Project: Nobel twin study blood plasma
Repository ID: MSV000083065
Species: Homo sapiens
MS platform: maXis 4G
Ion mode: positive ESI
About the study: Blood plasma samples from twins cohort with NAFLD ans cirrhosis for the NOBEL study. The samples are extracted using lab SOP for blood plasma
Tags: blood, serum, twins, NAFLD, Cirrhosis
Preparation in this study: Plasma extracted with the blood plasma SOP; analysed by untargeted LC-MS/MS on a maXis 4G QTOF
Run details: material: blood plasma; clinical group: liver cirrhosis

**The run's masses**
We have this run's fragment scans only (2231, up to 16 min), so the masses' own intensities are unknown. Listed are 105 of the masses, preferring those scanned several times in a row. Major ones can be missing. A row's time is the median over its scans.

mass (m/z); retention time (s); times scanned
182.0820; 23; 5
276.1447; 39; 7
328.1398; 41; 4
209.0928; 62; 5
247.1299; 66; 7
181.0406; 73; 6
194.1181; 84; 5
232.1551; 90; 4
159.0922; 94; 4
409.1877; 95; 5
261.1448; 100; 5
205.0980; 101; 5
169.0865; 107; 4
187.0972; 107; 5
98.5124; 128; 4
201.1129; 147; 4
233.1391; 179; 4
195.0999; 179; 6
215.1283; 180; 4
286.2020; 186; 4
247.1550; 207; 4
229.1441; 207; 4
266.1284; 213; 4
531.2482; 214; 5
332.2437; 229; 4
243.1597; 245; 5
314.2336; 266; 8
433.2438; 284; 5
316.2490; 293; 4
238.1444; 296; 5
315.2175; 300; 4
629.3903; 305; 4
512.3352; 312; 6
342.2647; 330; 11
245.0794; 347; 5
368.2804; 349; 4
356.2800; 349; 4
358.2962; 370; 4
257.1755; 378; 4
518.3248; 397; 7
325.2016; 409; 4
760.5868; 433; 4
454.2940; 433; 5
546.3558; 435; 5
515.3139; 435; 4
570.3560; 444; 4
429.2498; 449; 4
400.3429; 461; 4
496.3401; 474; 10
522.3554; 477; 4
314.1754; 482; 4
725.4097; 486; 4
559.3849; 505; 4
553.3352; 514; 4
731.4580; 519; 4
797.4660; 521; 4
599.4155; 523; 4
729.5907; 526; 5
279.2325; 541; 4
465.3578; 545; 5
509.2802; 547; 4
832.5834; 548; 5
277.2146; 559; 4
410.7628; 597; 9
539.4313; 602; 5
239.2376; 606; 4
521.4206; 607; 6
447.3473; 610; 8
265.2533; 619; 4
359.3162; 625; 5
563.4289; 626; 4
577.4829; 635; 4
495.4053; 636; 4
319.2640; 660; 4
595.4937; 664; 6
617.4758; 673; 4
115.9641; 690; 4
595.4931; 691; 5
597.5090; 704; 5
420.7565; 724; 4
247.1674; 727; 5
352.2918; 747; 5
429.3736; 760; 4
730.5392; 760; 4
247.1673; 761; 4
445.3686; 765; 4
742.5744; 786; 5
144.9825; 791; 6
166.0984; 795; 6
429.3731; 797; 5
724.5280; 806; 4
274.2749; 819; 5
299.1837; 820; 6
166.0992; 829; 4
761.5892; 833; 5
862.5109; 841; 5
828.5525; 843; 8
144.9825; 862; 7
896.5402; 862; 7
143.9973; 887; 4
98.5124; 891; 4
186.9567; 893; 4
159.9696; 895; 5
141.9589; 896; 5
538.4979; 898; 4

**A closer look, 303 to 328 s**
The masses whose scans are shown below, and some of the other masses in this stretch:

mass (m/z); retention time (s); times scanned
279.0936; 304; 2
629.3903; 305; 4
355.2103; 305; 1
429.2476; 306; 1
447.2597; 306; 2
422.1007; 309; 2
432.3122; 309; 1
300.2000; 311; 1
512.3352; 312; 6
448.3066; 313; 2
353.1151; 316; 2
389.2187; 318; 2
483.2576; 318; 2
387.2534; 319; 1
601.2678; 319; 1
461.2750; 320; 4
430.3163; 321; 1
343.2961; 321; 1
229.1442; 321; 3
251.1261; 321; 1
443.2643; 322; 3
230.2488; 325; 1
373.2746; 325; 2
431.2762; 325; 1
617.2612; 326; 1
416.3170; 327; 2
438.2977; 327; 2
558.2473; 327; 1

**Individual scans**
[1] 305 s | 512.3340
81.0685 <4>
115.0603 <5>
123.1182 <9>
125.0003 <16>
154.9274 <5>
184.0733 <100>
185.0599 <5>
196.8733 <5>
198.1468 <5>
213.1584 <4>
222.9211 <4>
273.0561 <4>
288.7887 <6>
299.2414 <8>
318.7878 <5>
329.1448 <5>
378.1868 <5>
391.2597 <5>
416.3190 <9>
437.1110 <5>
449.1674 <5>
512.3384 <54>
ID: Ion formula probably C24H51NO8P+. Confidence 0.53.
Assigned peaks:
- m/z 512.3384 precursor
- m/z 391.2597 C20H40O5P+
- m/z 185.0599 C12H9O2+
- m/z 184.0733 C5H15NO4P+
- m/z 125.0003 C2H6O4P+

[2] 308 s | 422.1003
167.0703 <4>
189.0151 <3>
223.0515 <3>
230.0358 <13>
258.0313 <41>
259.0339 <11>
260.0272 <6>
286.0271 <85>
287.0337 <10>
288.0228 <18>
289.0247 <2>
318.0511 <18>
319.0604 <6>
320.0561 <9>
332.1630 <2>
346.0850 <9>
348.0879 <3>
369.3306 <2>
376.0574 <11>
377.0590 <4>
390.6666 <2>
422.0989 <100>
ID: [M+H]+ of C20H20ClNO7: O-Des[2-aminoethyl]-O-carboxymethyl dehydroamlodipine, CCOC(=O)c1c(COCC(=O)O)nc(C)c(C(=O)OC)c1-c1ccccc1Cl, or an isomer much like it. Confidence 0.93. Class: Benzene and substituted derivatives.
Assigned peaks:
- m/z 422.0989 precursor
- m/z 376.0574 C18H15ClNO6+
- m/z 346.0850 C18H17ClNO4+
- m/z 319.0604 C13H16ClO7+
- m/z 318.0511 C13H15ClO7+•
- m/z 287.0337 C12H12ClO6+
- m/z 286.0271 C15H9ClNO3+
- m/z 258.0313 C14H9ClNO2+
- m/z 167.0703 C9H11O3+
Possible structures for C20H20ClNO7 [M+H]+ (probability):
- 0.43 O-Des[2-aminoethyl]-O-carboxymethyl dehydroamlodipine, CCOC(=O)c1c(COCC(=O)O)nc(C)c(C(=O)OC)c1-c1ccccc1Cl
- 0.57 other

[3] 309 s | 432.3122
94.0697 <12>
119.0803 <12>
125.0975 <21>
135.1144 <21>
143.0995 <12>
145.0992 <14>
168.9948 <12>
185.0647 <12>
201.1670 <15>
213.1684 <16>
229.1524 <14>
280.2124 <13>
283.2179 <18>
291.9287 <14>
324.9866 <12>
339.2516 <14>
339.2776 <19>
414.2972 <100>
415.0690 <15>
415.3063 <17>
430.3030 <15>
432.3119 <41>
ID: Ion formula probably C26H42NO4+. Much of the strong signal is not assigned to this ion.

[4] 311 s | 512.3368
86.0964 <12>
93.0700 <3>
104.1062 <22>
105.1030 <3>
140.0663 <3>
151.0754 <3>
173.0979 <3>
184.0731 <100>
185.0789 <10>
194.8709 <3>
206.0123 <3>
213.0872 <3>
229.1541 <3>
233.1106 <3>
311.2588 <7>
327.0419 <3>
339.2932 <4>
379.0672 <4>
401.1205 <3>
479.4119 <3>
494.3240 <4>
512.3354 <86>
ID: C24H51NO8P+; most likely C24H50NO8P as [M+H]+. No structure assigned. Confidence 0.78.
Assigned peaks:
- m/z 512.3354 precursor
- m/z 494.3240 C24H49NO7P+
- m/z 311.2588 C19H35O3+
- m/z 184.0731 C5H15NO4P+
- m/z 86.0964 C5H12N+

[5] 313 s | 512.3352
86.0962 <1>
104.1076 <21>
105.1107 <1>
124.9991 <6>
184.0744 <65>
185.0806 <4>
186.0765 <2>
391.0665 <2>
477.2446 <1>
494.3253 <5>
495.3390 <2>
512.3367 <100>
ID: Tentatively the lipid LPC 16:0;O (C24H50NO8P, [M+H]+). Confidence 0.95.
Assigned peaks:
- m/z 512.3367 precursor
- m/z 494.3253 C24H49NO7P+
- m/z 184.0744 C5H15NO4P+
- m/z 104.1076 C5H14NO+

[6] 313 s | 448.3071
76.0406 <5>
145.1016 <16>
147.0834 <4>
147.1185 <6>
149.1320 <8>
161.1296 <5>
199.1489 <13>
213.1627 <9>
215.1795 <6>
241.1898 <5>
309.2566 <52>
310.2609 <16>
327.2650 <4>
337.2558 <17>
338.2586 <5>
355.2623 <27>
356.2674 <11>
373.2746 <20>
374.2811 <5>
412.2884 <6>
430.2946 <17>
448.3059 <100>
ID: Ion formula C26H42NO5+; adduct and structure open. This scan alone may not settle the call.

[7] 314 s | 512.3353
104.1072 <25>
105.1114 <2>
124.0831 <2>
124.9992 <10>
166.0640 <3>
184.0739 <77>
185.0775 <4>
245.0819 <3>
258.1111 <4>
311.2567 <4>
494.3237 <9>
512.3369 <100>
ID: Tentatively the lipid LPC 16:0;O (C24H50NO8P, [M+H]+). Confidence 0.95.
Assigned peaks:
- m/z 512.3369 precursor
- m/z 494.3237 C24H49NO7P+
- m/z 258.1111 C8H21NO6P+
- m/z 184.0739 C5H15NO4P+
- m/z 124.9992 C2H6O4P+
- m/z 104.1072 C5H14NO+

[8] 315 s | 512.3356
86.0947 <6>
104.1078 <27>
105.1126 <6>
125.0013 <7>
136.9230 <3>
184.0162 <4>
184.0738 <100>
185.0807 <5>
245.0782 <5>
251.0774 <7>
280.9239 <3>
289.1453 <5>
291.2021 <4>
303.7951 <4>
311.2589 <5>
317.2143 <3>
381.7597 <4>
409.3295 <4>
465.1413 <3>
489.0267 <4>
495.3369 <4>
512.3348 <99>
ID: C24H51NO8P+; most likely C24H50NO8P as [M+H]+. No structure assigned. Confidence 0.80. Class: Glycerophospholipids.
Assigned peaks:
- m/z 512.3348 precursor
- m/z 311.2589 C19H35O3+
- m/z 245.0782 C7H18O7P+
- m/z 185.0807 C9H13O4+
- m/z 184.0738 C5H15NO4P+
- m/z 184.0162 C7H7NO3P+
- m/z 104.1078 C5H14NO+

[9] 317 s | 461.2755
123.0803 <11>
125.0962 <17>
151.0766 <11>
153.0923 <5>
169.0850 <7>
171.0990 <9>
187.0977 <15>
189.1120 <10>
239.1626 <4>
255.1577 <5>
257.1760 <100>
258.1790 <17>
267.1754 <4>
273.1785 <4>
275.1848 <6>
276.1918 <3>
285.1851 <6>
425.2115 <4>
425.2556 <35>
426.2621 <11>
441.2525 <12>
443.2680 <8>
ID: Precursor loses 2 H2O to 425.2556. Low-mass fragments fit 153.0923 C9H13O2+, 151.0766 C9H11O2+. Formula candidates: C24H37N4O5+, score 0.11. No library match.

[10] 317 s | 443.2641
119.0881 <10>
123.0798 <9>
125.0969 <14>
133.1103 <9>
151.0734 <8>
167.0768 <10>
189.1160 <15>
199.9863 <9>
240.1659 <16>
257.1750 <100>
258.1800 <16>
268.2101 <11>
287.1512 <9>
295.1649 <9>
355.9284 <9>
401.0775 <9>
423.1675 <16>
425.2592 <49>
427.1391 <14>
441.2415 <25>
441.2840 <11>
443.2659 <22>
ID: Low-mass fragments fit 125.0969 C8H13O+. No confident formula. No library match.

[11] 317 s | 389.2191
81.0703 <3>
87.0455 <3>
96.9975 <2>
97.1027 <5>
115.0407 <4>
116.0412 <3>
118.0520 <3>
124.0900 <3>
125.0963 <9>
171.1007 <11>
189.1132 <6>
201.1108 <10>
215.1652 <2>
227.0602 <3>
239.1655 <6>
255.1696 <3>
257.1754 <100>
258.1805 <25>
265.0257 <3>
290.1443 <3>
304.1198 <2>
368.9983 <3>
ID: Precursor loses C5H8O4 to 257.1754. Formula candidates: C20H29N4O4+, score 0.15. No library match.

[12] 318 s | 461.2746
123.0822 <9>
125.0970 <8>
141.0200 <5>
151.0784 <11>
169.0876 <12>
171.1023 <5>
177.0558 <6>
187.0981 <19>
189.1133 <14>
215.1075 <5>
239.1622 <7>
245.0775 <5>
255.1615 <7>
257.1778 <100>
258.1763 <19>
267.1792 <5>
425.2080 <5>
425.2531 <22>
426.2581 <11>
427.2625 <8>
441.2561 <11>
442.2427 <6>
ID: Precursor loses 2 H2O to 425.2531. Low-mass fragments fit 171.1023 C9H15O3+, 125.0970 C8H13O+. No confident formula. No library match.

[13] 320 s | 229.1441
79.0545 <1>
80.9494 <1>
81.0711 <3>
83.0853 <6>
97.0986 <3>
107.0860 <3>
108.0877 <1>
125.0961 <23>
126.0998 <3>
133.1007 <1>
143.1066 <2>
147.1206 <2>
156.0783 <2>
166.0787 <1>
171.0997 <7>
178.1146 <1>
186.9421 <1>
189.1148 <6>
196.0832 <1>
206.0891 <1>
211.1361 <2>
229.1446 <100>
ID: Ion formula probably C12H21O4+. Confidence 0.80.
Assigned peaks:
- m/z 229.1446 precursor
- m/z 143.1066 C8H15O2+
- m/z 133.1007 C10H13+
- m/z 125.0961 C8H13O+
- m/z 107.0860 C8H11+
- m/z 83.0853 C6H11+
- m/z 79.0545 C6H7+

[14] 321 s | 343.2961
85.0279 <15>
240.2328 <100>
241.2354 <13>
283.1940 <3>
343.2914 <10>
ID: Ion formula C19H39N2O3+; adduct and structure open. Confidence 1.00. Class: Carboxylic acids and derivatives.
Assigned peaks:
- m/z 240.2328 C15H30NO+
- m/z 85.0279 C4H5O2+

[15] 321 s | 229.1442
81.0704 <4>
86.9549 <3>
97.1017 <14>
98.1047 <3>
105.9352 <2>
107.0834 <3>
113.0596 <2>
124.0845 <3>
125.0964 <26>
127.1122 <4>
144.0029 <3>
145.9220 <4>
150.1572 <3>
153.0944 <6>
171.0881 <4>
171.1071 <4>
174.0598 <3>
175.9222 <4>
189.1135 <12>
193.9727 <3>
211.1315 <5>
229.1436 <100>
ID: Ion formula probably C12H21O4+. Confidence 0.80.
Assigned peaks:
- m/z 229.1436 precursor
- m/z 189.1135 C9H17O4+
- m/z 127.1122 C8H15O+
- m/z 125.0964 C8H13O+
- m/z 113.0596 C6H9O2+
- m/z 97.1017 C7H13+
- m/z 81.0704 C6H9+

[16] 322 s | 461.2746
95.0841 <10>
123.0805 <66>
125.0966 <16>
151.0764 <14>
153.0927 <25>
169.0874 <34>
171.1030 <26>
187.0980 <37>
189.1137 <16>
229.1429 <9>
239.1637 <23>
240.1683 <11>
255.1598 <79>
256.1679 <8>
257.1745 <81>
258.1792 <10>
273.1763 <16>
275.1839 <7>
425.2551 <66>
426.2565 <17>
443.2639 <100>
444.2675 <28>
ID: Ion formula probably C23H41O9+. Confidence 0.69.
Assigned peaks:
- m/z 443.2639 C23H39O8+
- m/z 425.2551 C23H37O7+
- m/z 257.1745 C14H25O4+
- m/z 255.1598 C14H23O4+
- m/z 239.1637 C14H23O3+
- m/z 229.1429 C12H21O4+
- m/z 189.1137 C9H17O4+
- m/z 187.0980 C9H15O4+
- m/z 171.1030 C9H15O3+
- m/z 169.0874 C9H13O3+
- m/z 151.0764 C9H11O2+
- m/z 125.0966 C8H13O+
- m/z 123.0805 C8H11O+

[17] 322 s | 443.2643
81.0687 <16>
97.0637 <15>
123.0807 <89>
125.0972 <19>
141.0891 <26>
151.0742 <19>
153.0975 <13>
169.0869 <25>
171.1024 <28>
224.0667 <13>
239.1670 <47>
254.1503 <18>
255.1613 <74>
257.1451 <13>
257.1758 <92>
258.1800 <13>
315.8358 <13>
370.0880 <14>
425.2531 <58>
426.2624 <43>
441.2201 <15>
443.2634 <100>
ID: Ion formula probably C23H39O8+. Confidence 0.55.
Assigned peaks:
- m/z 443.2634 precursor
- m/z 426.2624 C23H38O7+•
- m/z 425.2531 C23H37O7+
- m/z 257.1758 C14H25O4+
- m/z 255.1613 C14H23O4+
- m/z 171.1024 C9H15O3+
- m/z 169.0869 C9H13O3+
- m/z 125.0972 C8H13O+
- m/z 123.0807 C8H11O+

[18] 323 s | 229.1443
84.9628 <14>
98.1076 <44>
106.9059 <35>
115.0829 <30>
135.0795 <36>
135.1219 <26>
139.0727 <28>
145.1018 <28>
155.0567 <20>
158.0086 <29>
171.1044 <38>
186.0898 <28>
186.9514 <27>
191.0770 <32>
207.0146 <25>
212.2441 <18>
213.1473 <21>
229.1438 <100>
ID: Ion formula probably C12H21O4+. This scan alone may not settle the call. Much of the strong signal is not assigned to this ion.

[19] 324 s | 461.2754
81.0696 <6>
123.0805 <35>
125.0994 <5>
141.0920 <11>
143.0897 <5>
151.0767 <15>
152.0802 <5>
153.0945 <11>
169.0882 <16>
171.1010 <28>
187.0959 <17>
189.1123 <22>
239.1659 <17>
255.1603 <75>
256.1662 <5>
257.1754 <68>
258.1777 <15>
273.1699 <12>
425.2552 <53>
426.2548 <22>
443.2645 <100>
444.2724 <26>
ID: Ion formula probably C23H41O9+. Confidence 0.69.
Assigned peaks:
- m/z 444.2724 C23H40O8+•
- m/z 443.2645 C23H39O8+
- m/z 425.2552 C23H37O7+
- m/z 273.1699 C14H25O5+
- m/z 257.1754 C14H25O4+
- m/z 255.1603 C14H23O4+
- m/z 239.1659 C14H23O3+
- m/z 189.1123 C9H17O4+
- m/z 151.0767 C9H11O2+
- m/z 141.0920 C8H13O2+
- m/z 123.0805 C8H11O+
- m/z 81.0696 C6H9+

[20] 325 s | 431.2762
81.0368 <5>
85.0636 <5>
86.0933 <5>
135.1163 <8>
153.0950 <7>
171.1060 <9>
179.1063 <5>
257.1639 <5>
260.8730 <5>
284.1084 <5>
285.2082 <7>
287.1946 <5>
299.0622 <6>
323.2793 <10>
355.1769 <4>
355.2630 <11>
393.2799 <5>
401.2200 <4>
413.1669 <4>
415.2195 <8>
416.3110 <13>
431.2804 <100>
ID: Ion formula probably C24H40NaO5+. Another ion of the same compound would help confirm this.

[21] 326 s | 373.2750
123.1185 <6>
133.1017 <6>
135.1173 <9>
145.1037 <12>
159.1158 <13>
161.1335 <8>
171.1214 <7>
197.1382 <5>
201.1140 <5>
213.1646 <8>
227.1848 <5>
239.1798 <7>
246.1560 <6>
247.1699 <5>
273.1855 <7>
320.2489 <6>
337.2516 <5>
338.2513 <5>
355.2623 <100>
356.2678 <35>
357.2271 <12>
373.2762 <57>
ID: Ion formula C24H37O3+; adduct and structure open. Confidence 1.00.
Assigned peaks:
- m/z 373.2762 precursor
- m/z 355.2623 C24H35O2+
- m/z 337.2516 C24H33O+
- m/z 273.1855 C18H25O2+
- m/z 247.1699 C16H23O2+
- m/z 239.1798 C18H23+
- m/z 213.1646 C16H21+
- m/z 161.1335 C12H17+
- m/z 135.1173 C10H15+
- m/z 133.1017 C10H13+

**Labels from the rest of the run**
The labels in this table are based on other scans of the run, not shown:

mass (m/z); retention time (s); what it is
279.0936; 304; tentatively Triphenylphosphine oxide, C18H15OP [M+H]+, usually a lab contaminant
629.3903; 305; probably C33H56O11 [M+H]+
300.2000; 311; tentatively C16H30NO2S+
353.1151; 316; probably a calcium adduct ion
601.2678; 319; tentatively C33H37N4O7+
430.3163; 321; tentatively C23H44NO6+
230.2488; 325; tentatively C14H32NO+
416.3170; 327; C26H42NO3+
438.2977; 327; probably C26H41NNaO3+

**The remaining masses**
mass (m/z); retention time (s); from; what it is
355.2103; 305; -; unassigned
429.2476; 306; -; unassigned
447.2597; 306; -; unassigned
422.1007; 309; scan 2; O-Des[2-aminoethyl]-O-carboxymethyl dehydroamlodipine or an isomer, C20H20ClNO7 [M+H]+
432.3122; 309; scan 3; tentatively C26H42NO4+ (the spectrum may be mixed)
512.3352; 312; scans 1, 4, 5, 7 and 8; tentatively LPC 16:0;O, C24H50NO8P [M+H]+
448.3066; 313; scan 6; probably C26H42NO5+
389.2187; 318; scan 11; unassigned
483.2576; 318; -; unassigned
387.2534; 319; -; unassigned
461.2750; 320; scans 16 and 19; tentatively C23H41O9+
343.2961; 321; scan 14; C19H39N2O3+
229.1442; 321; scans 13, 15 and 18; tentatively C12H21O4+
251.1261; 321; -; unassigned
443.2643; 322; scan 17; tentatively C23H39O8+
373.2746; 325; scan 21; C24H37O3+
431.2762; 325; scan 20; tentatively C24H40NaO5+
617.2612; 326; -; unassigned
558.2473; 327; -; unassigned